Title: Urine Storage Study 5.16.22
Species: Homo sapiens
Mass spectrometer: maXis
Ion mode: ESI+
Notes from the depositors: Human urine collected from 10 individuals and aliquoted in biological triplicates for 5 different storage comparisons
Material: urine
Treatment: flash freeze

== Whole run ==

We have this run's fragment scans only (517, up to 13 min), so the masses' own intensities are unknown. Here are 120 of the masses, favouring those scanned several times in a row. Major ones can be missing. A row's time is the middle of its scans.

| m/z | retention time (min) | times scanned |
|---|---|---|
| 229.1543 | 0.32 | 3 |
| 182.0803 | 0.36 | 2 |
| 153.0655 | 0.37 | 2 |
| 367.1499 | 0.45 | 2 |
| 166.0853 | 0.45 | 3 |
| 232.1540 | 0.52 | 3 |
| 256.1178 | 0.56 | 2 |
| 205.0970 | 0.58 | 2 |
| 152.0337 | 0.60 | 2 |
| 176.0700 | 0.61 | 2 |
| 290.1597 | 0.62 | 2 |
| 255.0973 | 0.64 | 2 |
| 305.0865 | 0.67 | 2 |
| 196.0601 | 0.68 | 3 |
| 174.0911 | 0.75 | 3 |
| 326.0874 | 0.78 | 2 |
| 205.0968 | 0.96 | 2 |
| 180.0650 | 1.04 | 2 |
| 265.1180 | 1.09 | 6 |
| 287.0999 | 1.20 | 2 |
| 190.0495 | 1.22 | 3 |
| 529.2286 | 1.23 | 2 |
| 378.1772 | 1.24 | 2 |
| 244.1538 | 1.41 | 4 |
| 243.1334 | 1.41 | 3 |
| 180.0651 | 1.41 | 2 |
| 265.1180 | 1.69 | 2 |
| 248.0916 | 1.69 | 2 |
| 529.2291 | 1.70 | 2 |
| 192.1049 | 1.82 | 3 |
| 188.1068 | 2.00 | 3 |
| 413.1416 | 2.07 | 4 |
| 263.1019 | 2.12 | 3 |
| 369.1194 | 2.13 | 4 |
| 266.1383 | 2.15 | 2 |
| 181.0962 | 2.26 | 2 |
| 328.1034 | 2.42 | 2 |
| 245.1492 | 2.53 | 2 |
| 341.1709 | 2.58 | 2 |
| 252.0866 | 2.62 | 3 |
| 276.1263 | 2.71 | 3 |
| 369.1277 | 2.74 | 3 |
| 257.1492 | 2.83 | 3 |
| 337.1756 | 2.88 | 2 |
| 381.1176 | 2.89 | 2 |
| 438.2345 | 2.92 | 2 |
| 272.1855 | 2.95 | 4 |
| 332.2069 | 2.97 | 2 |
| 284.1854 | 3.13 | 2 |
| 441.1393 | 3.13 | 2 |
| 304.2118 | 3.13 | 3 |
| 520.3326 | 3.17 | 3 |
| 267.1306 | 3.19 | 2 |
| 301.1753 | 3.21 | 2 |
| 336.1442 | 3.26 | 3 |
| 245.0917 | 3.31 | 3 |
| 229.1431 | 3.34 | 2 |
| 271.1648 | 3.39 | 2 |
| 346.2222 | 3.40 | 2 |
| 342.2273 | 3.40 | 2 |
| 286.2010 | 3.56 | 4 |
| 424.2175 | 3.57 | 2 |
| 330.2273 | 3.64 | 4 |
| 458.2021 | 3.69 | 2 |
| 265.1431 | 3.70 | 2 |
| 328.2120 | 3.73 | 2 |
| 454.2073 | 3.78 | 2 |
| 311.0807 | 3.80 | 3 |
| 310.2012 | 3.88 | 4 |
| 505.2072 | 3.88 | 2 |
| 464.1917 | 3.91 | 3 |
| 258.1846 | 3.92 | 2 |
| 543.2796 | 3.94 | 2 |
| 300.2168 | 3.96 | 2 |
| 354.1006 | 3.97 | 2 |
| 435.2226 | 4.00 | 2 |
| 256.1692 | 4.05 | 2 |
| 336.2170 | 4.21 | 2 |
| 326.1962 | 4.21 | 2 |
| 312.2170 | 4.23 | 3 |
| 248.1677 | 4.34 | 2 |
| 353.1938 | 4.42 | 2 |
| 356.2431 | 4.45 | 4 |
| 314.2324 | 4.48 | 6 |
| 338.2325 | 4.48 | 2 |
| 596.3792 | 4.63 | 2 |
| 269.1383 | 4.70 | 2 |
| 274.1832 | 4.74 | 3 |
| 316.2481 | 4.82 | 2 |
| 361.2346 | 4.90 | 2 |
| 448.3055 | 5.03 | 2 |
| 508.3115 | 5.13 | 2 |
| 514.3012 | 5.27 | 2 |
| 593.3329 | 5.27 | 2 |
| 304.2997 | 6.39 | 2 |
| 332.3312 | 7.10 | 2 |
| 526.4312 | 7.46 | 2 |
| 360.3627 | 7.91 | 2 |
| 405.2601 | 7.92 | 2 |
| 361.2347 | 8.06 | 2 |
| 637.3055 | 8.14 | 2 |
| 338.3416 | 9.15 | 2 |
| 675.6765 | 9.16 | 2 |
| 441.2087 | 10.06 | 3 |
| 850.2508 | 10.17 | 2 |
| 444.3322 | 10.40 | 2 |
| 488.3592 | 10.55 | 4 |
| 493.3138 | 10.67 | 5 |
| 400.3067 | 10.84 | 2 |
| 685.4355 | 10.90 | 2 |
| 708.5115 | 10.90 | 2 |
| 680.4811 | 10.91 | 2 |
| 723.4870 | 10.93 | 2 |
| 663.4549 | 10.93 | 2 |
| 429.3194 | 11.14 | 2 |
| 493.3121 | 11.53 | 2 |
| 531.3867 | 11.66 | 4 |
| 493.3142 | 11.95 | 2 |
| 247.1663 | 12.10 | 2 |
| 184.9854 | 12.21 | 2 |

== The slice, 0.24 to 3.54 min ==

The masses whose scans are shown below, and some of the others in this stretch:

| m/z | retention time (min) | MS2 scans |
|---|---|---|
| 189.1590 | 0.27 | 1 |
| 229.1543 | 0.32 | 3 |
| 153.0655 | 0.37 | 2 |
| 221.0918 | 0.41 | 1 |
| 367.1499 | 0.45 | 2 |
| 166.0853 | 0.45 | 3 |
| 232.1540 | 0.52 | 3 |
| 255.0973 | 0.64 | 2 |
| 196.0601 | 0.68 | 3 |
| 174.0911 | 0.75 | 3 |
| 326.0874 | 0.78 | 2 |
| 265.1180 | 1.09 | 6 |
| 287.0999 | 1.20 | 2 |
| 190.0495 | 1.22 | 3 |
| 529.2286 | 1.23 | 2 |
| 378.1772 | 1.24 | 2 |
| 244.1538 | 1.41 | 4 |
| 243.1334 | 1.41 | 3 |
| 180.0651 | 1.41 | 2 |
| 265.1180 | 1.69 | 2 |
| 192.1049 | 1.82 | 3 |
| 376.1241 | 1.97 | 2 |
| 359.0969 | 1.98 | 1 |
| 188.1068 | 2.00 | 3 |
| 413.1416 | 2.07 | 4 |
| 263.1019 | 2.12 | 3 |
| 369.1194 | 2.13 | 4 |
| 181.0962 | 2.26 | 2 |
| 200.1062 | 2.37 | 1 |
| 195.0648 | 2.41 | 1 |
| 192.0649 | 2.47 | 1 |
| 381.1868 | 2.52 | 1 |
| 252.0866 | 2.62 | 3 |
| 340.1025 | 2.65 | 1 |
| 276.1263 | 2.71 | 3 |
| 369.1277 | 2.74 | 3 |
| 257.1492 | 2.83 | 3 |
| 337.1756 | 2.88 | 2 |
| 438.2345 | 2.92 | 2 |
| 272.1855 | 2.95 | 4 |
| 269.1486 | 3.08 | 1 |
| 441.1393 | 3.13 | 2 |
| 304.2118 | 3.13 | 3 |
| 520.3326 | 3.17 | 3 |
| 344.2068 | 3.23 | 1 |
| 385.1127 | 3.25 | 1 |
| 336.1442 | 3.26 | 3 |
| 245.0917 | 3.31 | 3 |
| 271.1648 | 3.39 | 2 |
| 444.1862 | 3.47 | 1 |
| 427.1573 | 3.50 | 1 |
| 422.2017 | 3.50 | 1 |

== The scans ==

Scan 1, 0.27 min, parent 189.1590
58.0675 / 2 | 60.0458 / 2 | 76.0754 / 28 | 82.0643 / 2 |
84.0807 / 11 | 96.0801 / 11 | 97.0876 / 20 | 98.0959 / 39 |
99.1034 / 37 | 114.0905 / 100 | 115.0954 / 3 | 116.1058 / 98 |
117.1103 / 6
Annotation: Ion formula C9H21N2O2+; adduct and structure open. (p = 1.00).
Peak assignments: 76.0754 C3H10NO+ | 84.0807 C5H10N+ | 96.0801 C6H10N+ | 98.0959 C6H12N+ (loss of C3H9NO2) | 114.0905 C6H12NO+ (loss of C3H9NO) | 116.1058 C6H14NO+ (loss of C3H7NO)

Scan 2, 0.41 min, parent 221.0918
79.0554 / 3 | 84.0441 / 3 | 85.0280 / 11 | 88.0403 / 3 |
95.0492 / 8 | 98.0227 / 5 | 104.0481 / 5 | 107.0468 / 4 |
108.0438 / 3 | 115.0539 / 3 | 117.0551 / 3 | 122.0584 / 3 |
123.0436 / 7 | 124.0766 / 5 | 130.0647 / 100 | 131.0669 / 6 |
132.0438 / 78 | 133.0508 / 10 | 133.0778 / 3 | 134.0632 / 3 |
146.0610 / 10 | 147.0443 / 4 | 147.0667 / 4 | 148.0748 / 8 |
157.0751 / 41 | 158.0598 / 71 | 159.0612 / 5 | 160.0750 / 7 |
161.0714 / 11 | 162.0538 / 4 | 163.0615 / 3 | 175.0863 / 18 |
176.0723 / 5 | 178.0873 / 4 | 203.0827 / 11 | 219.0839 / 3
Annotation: C11H13N2O3+; most likely C11H12N2O3 as [M+H]+. No structure assigned. (p = 0.96). Class: Indoles and derivatives.
Peak assignments: 85.0280 C4H5O2+ | 95.0492 C6H7O+ | 98.0227 C4H4NO2+ | 104.0481 C7H6N+ | 123.0436 C7H7O2+ (loss of C4H6N2O) | 130.0647 C9H8N+ (loss of C2H5NO3) | 132.0438 C8H6NO+ (loss of C3H7NO2) | 133.0508 C8H7NO+• | 147.0443 C9H7O2+ (loss of C2H6N2O) | 148.0748 C9H10NO+ (loss of C2H3NO2) | 157.0751 C10H9N2+ (loss of CH2O2 + H2O) | 158.0598 C10H8NO+ (loss of CH5NO2) | 160.0750 C10H10NO+ (loss of CH3NO2) | 175.0863 C10H11N2O+ (loss of CH2O2)
Candidates for C11H12N2O3 [M+H]+, with the chance of each: Oxindolylalanine, NC(CC1C(=O)Nc2ccccc21)C(=O)O: 0.39 | 2-amino-3-(3-hydroxyindol-3-yl)propanoic acid, NC(CC1(O)C=Nc2ccccc21)C(=O)O: 0.05 | 2-(3-amino-2-oxo-3,4-dihydro-1H-quinolin-4-yl)acetic acid, NC1C(=O)Nc2ccccc2C1CC(=O)O: 0.04 | NC1CC2(O)C(O)c3ccccc3N2C1=O (in silico): 0.03 | other: 0.49

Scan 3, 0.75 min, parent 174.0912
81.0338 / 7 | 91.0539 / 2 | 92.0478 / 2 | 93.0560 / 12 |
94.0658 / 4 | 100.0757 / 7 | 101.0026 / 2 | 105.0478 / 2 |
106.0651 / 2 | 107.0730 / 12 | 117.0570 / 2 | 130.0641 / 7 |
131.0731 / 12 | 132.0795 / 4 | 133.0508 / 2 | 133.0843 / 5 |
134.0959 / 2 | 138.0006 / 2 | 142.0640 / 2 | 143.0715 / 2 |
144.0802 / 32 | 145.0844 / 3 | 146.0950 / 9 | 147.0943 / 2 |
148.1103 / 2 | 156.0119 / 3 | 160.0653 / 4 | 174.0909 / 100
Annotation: Ion formula C11H12NO+; adduct and structure open. (p = 0.99).
Peak assignments: 81.0338 C5H5O+ (loss of C6H7N) | 91.0539 C7H7+ (loss of C4H5NO) | 93.0560 C6H7N+• | 106.0651 C7H8N+ (loss of C4H4O) | 107.0730 C7H9N+• | 130.0641 C9H8N+ (loss of C2H4O) | 131.0731 C9H9N+• | 132.0795 C9H10N+ (loss of C2H2O) | 142.0640 C10H8N+ (loss of CH4O) | 144.0802 C10H10N+ (loss of CH2O) | 146.0950 C10H12N+ (loss of CO) | 174.0909 C11H12NO+ precursor
Candidates, with the chance of each: C[n+]1cccc(Cc2ccco2)c1 as [M]+ (in silico): 0.06 | 5-(furan-2-ylmethyl)-2-methylpyridine, Cc1ccc(Cc2ccco2)cn1 as [M+H]+: 0.04 | other: 0.90

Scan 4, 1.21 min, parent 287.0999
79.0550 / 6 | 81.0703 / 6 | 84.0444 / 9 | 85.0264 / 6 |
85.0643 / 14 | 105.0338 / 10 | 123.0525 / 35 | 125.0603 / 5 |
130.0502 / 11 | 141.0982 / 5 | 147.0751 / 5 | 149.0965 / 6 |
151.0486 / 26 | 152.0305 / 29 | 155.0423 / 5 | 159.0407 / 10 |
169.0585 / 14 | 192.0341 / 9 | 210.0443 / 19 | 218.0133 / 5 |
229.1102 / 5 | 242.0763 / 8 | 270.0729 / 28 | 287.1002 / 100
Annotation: [M+Na]+ of C13H16N2O4: Phenylacetylglutamine, NC(=O)CCC(NC(=O)Cc1ccccc1)C(=O)O, or an isomer much like it. (p = 0.91). Class: Carboxylic acids and derivatives.
Peak assignments: 81.0703 C6H9+ | 84.0444 C4H6NO+ | 85.0264 C2H6NaO2+ | 85.0643 C5H9O+ | 105.0338 C7H5O+ | 123.0525 C4H8N2NaO+ | 130.0502 C5H8NO3+ | 147.0751 C5H11N2O3+ | 151.0486 C7H7N2O2+ | 152.0305 C5H7NNaO3+ | 155.0423 C4H8N2NaO3+ | 159.0407 C8H8NaO2+ | 169.0585 C5H10N2NaO3+ | 270.0729 C13H13NNaO4+ (loss of NH3) | 287.1002 C13H16N2NaO4+ precursor
Candidates for C13H16N2O4 [M+Na]+, with the chance of each: Phenylacetylglutamine, NC(=O)CCC(NC(=O)Cc1ccccc1)C(=O)O: 0.44 | other: 0.56

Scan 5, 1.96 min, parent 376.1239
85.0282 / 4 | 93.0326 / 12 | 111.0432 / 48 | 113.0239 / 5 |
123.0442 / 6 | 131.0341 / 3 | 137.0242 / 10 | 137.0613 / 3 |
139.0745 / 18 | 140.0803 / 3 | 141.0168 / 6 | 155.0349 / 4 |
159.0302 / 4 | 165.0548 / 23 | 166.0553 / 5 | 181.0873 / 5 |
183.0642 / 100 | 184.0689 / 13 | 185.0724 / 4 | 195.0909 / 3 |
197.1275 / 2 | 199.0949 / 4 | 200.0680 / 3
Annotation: C15H22NO10+; most likely C15H18O10 as [M+NH4]+. No structure assigned. (p = 0.98).
Peak assignments: 85.0282 C4H5O2+ | 93.0326 C6H5O+ | 111.0432 C6H7O2+ | 123.0442 C7H7O2+ | 139.0745 C8H11O2+ | 141.0168 C6H5O4+ | 165.0548 C9H9O3+ | 183.0642 C9H11O4+

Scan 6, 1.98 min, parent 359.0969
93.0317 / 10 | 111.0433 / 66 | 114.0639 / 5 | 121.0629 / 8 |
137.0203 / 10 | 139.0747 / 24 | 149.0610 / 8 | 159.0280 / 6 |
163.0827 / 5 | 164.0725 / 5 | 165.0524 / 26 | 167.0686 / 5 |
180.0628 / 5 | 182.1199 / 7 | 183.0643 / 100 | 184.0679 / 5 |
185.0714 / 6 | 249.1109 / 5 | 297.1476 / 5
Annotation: Comes out with scan 5, and the two masses fit one molecule, C15H18O10, as [M+NH4]+ there and [M+H]+ here. So this ion is probably C15H19O10+.
Peak assignments: 111.0433 C6H7O2+ | 139.0747 C8H11O2+ | 159.0280 C6H7O5+ | 167.0686 C9H11O3+ | 183.0643 C9H11O4+

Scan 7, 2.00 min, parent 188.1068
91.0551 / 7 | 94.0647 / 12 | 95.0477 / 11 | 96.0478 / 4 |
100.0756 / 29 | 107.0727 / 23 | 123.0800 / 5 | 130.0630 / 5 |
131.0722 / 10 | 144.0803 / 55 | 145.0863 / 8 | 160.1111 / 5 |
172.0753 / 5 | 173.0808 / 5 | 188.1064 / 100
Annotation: Ion formula C12H14NO+; adduct and structure open. (p = 0.95). Class: Pyridines and derivatives.
Peak assignments: 94.0647 C6H8N+ (loss of C6H6O) | 100.0756 C5H10NO+ (loss of C7H4) | 107.0727 C7H9N+• | 123.0800 C8H11O+ (loss of C4H3N) | 131.0722 C9H9N+• | 144.0803 C10H10N+ (loss of C2H4O) | 160.1111 C11H14N+ (loss of CO) | 172.0753 C11H10NO+ (loss of CH4) | 188.1064 C12H14NO+ precursor

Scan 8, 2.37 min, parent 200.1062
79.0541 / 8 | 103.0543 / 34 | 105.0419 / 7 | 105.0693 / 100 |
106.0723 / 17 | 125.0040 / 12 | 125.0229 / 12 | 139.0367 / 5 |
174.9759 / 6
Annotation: Ion formula C13H14NO+; adduct and structure open. (p = 0.99).
Peak assignments: 79.0541 C6H7+ | 103.0543 C8H7+ (loss of C5H7NO) | 105.0693 C8H9+ (loss of C5H5NO)

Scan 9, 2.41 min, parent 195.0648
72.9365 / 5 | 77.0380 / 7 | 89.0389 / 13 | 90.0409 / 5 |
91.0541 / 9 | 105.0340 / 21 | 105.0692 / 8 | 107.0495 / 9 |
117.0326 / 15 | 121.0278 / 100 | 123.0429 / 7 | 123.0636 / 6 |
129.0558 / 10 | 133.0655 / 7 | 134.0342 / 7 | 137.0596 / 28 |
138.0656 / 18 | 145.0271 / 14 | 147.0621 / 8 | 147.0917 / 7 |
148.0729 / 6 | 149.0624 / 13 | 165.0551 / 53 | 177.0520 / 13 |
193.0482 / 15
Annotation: C10H11O4+; most likely C10H10O4 as [M+H]+. No structure assigned. (p = 0.94).
Peak assignments: 77.0380 C6H5+ | 89.0389 C7H5+ | 91.0541 C7H7+ | 105.0340 C7H5O+ (loss of C3H6O3) | 105.0692 C8H9+ (loss of C2H2O4) | 107.0495 C7H7O+ (loss of C3H4O3) | 117.0326 C8H5O+ (loss of C2H6O3) | 121.0278 C7H5O2+ (loss of C3H6O2) | 123.0429 C7H7O2+ (loss of C3H4O2) | 137.0596 C8H9O2+ (loss of C2H2O2) | 145.0271 C9H5O2+
Candidates for C10H10O4 [M+H]+, with the chance of each: Methyl acetylsalicylate, COC(=O)c1ccccc1OC(C)=O: 0.10 | other: 0.90

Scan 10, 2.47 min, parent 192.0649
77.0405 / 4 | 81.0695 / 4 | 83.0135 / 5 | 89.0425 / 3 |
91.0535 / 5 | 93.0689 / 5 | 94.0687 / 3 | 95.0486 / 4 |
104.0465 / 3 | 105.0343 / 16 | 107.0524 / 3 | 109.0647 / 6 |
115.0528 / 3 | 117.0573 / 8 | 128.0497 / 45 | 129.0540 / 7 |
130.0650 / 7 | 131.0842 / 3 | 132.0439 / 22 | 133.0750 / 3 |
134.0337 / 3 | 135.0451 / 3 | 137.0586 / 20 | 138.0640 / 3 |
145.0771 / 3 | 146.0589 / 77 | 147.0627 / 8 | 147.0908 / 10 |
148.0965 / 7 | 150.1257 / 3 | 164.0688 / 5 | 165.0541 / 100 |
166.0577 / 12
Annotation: C10H10NO3+; most likely C10H9NO3 as [M+H]+. No structure assigned. (p = 0.91).
Peak assignments: 91.0535 C7H7+ | 93.0689 C7H9+ (loss of C3HNO3) | 109.0647 C7H9O+ (loss of C3HNO2) | 128.0497 C9H6N+ (loss of CH2O2 + H2O) | 130.0650 C9H8N+ (loss of CH2O3) | 132.0439 C8H6NO+ (loss of C2H4O2) | 137.0586 C8H9O2+ (loss of C2HNO) | 146.0589 C9H8NO+ (loss of CH2O2) | 165.0541 C9H9O3+ (loss of HCN)
Candidates for C10H9NO3 [M+H]+, with the chance of each: 3-(4-hydroxyphenyl)-2-isocyanopropanoic acid, [C-]#[N+]C(Cc1ccc(O)cc1)C(=O)O: 0.06 | 5-hydroxyindole-3-acetic acid, O=C(O)Cc1c[nH]c2ccc(O)cc12: 0.04 | other: 0.90

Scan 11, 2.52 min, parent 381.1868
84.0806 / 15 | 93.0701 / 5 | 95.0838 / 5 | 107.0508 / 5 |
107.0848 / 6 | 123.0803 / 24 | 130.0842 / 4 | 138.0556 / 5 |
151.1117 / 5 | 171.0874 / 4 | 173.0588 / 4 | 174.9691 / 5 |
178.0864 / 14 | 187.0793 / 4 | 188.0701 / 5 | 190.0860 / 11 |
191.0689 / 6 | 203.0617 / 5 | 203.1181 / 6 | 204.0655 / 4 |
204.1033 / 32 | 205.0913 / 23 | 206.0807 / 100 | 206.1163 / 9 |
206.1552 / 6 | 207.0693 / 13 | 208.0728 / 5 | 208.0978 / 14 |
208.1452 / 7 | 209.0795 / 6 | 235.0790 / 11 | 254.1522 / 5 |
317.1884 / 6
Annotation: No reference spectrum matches. No confident formula. Small ions: 151.1117 C10H15O+, 123.0803 C8H11O+, 107.0848 C8H11+, 84.0806 C5H10N+. Commonly read as 84.0806 (lysine or pipecolate immonium), though other structures fit.

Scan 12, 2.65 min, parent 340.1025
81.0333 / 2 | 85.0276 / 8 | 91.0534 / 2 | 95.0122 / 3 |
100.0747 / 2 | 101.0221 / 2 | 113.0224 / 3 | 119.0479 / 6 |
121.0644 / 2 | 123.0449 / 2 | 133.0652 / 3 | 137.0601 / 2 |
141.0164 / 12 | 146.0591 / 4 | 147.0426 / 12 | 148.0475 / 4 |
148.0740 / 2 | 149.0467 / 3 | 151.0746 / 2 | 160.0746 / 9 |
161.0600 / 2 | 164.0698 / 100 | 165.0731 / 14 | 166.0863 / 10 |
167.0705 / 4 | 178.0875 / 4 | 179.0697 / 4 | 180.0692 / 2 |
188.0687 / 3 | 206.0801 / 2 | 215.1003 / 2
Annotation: C15H18NO8+; most likely C15H17NO8 as [M+H]+. No structure assigned. (p = 0.95). Class: Organooxygen compounds.
Peak assignments: 85.0276 C4H5O2+ | 119.0479 C8H7O+ | 146.0591 C9H8NO+ | 147.0426 C9H7O2+ | 160.0746 C10H10NO+ | 164.0698 C9H10NO2+ | 166.0863 C9H12NO2+ | 179.0697 C10H11O3+

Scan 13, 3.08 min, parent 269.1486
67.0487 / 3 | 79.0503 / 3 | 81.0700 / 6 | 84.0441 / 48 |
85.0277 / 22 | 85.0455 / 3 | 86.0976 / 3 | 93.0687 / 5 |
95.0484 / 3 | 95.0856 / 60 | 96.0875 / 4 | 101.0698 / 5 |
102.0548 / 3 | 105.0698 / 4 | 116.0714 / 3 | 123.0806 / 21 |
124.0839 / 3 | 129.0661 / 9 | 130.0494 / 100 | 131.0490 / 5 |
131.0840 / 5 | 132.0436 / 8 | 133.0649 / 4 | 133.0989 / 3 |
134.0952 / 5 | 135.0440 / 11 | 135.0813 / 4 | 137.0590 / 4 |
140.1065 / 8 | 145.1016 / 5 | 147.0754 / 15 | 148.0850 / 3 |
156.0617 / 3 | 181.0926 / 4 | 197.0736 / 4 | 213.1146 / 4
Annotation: C13H21N2O4+; most likely C13H20N2O4 as [M+H]+. No structure assigned. (p = 0.72).
Peak assignments: 81.0700 C6H9+ | 84.0441 C4H6NO+ | 85.0277 C4H5O2+ | 93.0687 C7H9+ | 95.0856 C7H11+ | 101.0698 C4H9N2O+ | 105.0698 C8H9+ | 123.0806 C8H11O+ | 129.0661 C5H9N2O2+ | 130.0494 C5H8NO3+ | 131.0490 C9H7O+ | 131.0840 C10H11+ | 132.0436 C8H6NO+ | 133.0649 C9H9O+ | 134.0952 C9H12N+ | 135.0440 C8H7O2+ | 140.1065 C8H14NO+ | 147.0754 C5H11N2O3+

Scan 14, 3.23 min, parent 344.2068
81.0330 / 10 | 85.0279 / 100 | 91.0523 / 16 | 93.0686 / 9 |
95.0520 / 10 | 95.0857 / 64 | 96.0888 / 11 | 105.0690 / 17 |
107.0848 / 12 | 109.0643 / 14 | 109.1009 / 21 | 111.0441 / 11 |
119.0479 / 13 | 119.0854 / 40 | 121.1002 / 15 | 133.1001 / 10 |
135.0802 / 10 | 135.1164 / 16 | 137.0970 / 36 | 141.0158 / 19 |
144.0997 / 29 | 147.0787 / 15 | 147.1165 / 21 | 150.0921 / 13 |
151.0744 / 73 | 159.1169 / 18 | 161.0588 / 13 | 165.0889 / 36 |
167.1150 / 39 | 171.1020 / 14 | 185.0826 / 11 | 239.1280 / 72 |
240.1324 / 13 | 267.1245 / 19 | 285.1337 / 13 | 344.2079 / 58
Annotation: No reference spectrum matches. No confident formula. Small ions: 147.1165 C11H15+, 135.1164 C10H15+, 135.0802 C9H11O+, 133.1001 C10H13+, 121.1002 C9H13+, 119.0854 C9H11+, 111.0441 C6H7O2+, 109.1009 C8H13+, 109.0643 C7H9O+, 107.0848 C8H11+, 105.0690 C8H9+, 95.0857 C7H11+, 85.0279 C4H5O2+, 81.0330 C5H5O+.

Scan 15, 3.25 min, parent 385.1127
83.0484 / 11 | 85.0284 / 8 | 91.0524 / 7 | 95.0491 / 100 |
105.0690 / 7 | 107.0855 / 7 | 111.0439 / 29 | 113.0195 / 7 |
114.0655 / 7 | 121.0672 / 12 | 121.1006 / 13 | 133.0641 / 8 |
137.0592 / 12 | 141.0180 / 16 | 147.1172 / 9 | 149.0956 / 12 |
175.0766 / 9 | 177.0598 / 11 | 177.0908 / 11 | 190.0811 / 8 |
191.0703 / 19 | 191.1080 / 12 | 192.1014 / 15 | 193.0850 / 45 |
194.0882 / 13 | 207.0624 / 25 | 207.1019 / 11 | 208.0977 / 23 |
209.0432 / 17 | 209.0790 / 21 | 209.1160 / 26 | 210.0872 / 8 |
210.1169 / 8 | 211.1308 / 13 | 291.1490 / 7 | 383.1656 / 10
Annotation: Ion formula probably C17H21O10+. (p = 0.70).
Peak assignments: 83.0484 C5H7O+ | 85.0284 C4H5O2+ | 95.0491 C6H7O+ | 105.0690 C8H9+ | 107.0855 C8H11+ | 111.0439 C6H7O2+ | 121.1006 C9H13+ | 133.0641 C9H9O+ | 137.0592 C8H9O2+ | 141.0180 C6H5O4+ | 147.1172 C11H15+ | 149.0956 C10H13O+ | 177.0908 C11H13O2+ | 191.0703 C11H11O3+ | 193.0850 C11H13O3+ | 209.0432 C10H9O5+ | 209.0790 C11H13O4+ | 209.1160 C12H17O3+

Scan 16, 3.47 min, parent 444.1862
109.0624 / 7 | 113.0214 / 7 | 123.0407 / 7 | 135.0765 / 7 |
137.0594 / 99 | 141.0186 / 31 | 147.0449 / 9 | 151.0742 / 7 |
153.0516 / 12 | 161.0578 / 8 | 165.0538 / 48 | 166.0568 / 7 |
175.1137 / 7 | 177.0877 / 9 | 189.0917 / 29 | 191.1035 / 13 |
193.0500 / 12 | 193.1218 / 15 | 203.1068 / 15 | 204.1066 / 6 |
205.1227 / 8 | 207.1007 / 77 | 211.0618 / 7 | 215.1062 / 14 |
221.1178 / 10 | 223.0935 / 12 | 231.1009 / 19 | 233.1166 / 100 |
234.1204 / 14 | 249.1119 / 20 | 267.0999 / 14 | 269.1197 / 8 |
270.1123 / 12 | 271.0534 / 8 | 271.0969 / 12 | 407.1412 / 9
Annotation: C20H30NO10+; most likely C20H26O10 as [M+NH4]+. No structure assigned. (p = 0.78).
Peak assignments: 137.0594 C8H9O2+ | 141.0186 C6H5O4+ | 151.0742 C9H11O2+ | 165.0538 C9H9O3+ | 193.1218 C12H17O2+ | 207.1007 C12H15O3+ | 215.1062 C14H15O2+ | 221.1178 C16H15N+• | 231.1009 C14H15O3+ | 233.1166 C14H17O3+ | 249.1119 C14H17O4+ | 267.0999 C17H15O3+

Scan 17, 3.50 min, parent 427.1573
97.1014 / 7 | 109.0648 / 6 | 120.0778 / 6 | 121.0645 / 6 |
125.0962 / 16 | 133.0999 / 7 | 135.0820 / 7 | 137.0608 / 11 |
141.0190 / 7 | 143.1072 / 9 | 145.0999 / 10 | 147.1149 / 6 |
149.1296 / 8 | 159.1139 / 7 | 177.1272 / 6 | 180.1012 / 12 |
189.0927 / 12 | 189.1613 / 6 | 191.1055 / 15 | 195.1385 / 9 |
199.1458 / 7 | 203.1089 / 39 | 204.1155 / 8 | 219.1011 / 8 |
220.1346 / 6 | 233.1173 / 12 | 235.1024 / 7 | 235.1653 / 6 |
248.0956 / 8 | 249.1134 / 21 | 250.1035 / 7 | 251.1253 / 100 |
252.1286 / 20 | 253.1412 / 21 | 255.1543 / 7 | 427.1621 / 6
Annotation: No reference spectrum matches. No confident formula. Mass differences fit C6H8O6 to 251.1253. Small ions: 145.0999 C11H13+, 133.0999 C10H13+, 125.0962 C8H13O+, 121.0645 C8H9O+, 109.0648 C7H9O+, 97.1014 C7H13+.

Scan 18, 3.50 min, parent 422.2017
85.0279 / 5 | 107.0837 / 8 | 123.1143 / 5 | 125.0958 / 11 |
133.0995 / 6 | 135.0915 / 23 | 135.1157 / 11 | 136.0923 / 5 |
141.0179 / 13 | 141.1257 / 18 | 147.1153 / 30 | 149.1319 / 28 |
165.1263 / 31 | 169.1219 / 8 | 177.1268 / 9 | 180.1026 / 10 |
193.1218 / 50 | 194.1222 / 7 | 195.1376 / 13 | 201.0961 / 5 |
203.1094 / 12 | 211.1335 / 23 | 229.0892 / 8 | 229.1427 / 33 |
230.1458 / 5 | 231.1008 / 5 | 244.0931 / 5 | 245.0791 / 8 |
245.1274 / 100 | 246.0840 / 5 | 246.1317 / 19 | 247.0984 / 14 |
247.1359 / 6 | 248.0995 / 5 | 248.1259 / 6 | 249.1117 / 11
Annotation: C18H32NO10+; most likely C18H28O10 as [M+NH4]+. No structure assigned.

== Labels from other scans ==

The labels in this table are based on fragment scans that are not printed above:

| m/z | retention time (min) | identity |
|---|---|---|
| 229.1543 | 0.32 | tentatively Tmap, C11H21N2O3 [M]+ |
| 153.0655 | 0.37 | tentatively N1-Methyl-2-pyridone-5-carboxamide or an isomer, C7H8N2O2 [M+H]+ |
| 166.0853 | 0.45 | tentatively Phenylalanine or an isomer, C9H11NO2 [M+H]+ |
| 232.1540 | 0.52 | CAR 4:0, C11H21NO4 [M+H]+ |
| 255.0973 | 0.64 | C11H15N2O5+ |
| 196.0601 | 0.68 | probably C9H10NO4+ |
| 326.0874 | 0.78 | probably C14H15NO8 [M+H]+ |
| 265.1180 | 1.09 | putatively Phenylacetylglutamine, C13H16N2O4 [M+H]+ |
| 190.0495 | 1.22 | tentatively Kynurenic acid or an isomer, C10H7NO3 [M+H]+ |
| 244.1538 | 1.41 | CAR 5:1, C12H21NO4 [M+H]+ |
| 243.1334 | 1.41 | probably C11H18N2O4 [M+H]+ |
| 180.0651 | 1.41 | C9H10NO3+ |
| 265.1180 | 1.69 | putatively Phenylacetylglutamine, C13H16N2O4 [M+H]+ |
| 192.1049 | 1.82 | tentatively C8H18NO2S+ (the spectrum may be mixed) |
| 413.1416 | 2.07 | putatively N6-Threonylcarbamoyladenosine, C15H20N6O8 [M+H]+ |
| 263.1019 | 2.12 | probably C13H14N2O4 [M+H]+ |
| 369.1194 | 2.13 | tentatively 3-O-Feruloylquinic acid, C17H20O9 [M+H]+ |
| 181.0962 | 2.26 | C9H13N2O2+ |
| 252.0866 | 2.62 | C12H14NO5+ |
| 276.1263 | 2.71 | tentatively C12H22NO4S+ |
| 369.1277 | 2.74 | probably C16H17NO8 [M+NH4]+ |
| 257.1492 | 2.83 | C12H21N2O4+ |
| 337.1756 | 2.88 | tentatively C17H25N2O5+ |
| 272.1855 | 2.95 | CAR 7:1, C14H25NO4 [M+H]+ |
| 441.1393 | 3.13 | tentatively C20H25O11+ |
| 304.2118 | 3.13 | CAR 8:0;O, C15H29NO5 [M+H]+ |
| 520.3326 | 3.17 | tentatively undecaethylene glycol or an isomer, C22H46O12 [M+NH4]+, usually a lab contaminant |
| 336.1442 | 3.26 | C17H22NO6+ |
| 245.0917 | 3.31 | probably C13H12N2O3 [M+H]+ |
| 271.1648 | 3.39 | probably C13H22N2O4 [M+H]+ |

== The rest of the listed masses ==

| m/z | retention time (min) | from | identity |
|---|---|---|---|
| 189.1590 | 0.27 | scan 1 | C9H21N2O2+ |
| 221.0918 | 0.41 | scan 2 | probably C11H12N2O3 [M+H]+ |
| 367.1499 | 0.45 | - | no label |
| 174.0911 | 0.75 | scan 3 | C11H12NO+ |
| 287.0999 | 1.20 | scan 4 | Phenylacetylglutamine or an isomer, C13H16N2O4 [M+Na]+ |
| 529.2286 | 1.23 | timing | probably [2M+H]+ of the molecule that gives 287.0999 (Phenylacetylglutamine or an isomer) |
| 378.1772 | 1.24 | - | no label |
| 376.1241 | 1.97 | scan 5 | probably C15H18O10 [M+NH4]+ |
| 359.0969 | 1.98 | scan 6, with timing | probably [M+H]+ of the molecule that gives 376.1241 (C15H18O10) |
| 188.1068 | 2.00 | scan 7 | C12H14NO+ |
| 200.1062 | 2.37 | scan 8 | C13H14NO+ |
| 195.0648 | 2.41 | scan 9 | probably C10H10O4 [M+H]+ |
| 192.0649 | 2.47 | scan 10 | probably C10H9NO3 [M+H]+ |
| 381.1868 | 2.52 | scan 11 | no label |
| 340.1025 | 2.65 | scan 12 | probably C15H17NO8 [M+H]+ |
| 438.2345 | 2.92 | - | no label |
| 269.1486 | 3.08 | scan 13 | probably C13H20N2O4 [M+H]+ |
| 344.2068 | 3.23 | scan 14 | no label |
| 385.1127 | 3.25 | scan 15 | tentatively C17H21O10+ |
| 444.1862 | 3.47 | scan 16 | probably C20H26O10 [M+NH4]+ |
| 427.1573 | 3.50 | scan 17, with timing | probably [M+Na]+ of the molecule that gives 422.2017 (C18H28O10) |
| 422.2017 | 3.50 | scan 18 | probably C18H28O10 [M+NH4]+ |

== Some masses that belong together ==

- At 1.20 min, 2 masses probably come from one molecule, Phenylacetylglutamine or an isomer (C13H16N2O4): 287.0999 [M+Na]+ and 529.2286 [2M+H]+.
- At 1.97 min, 2 masses probably come from one molecule, C15H18O10: 376.1241 [M+NH4]+ and 359.0969 [M+H]+.
- At 3.50 min, 2 masses probably come from one molecule, C18H28O10: 422.2017 [M+NH4]+ and 427.1573 [M+Na]+.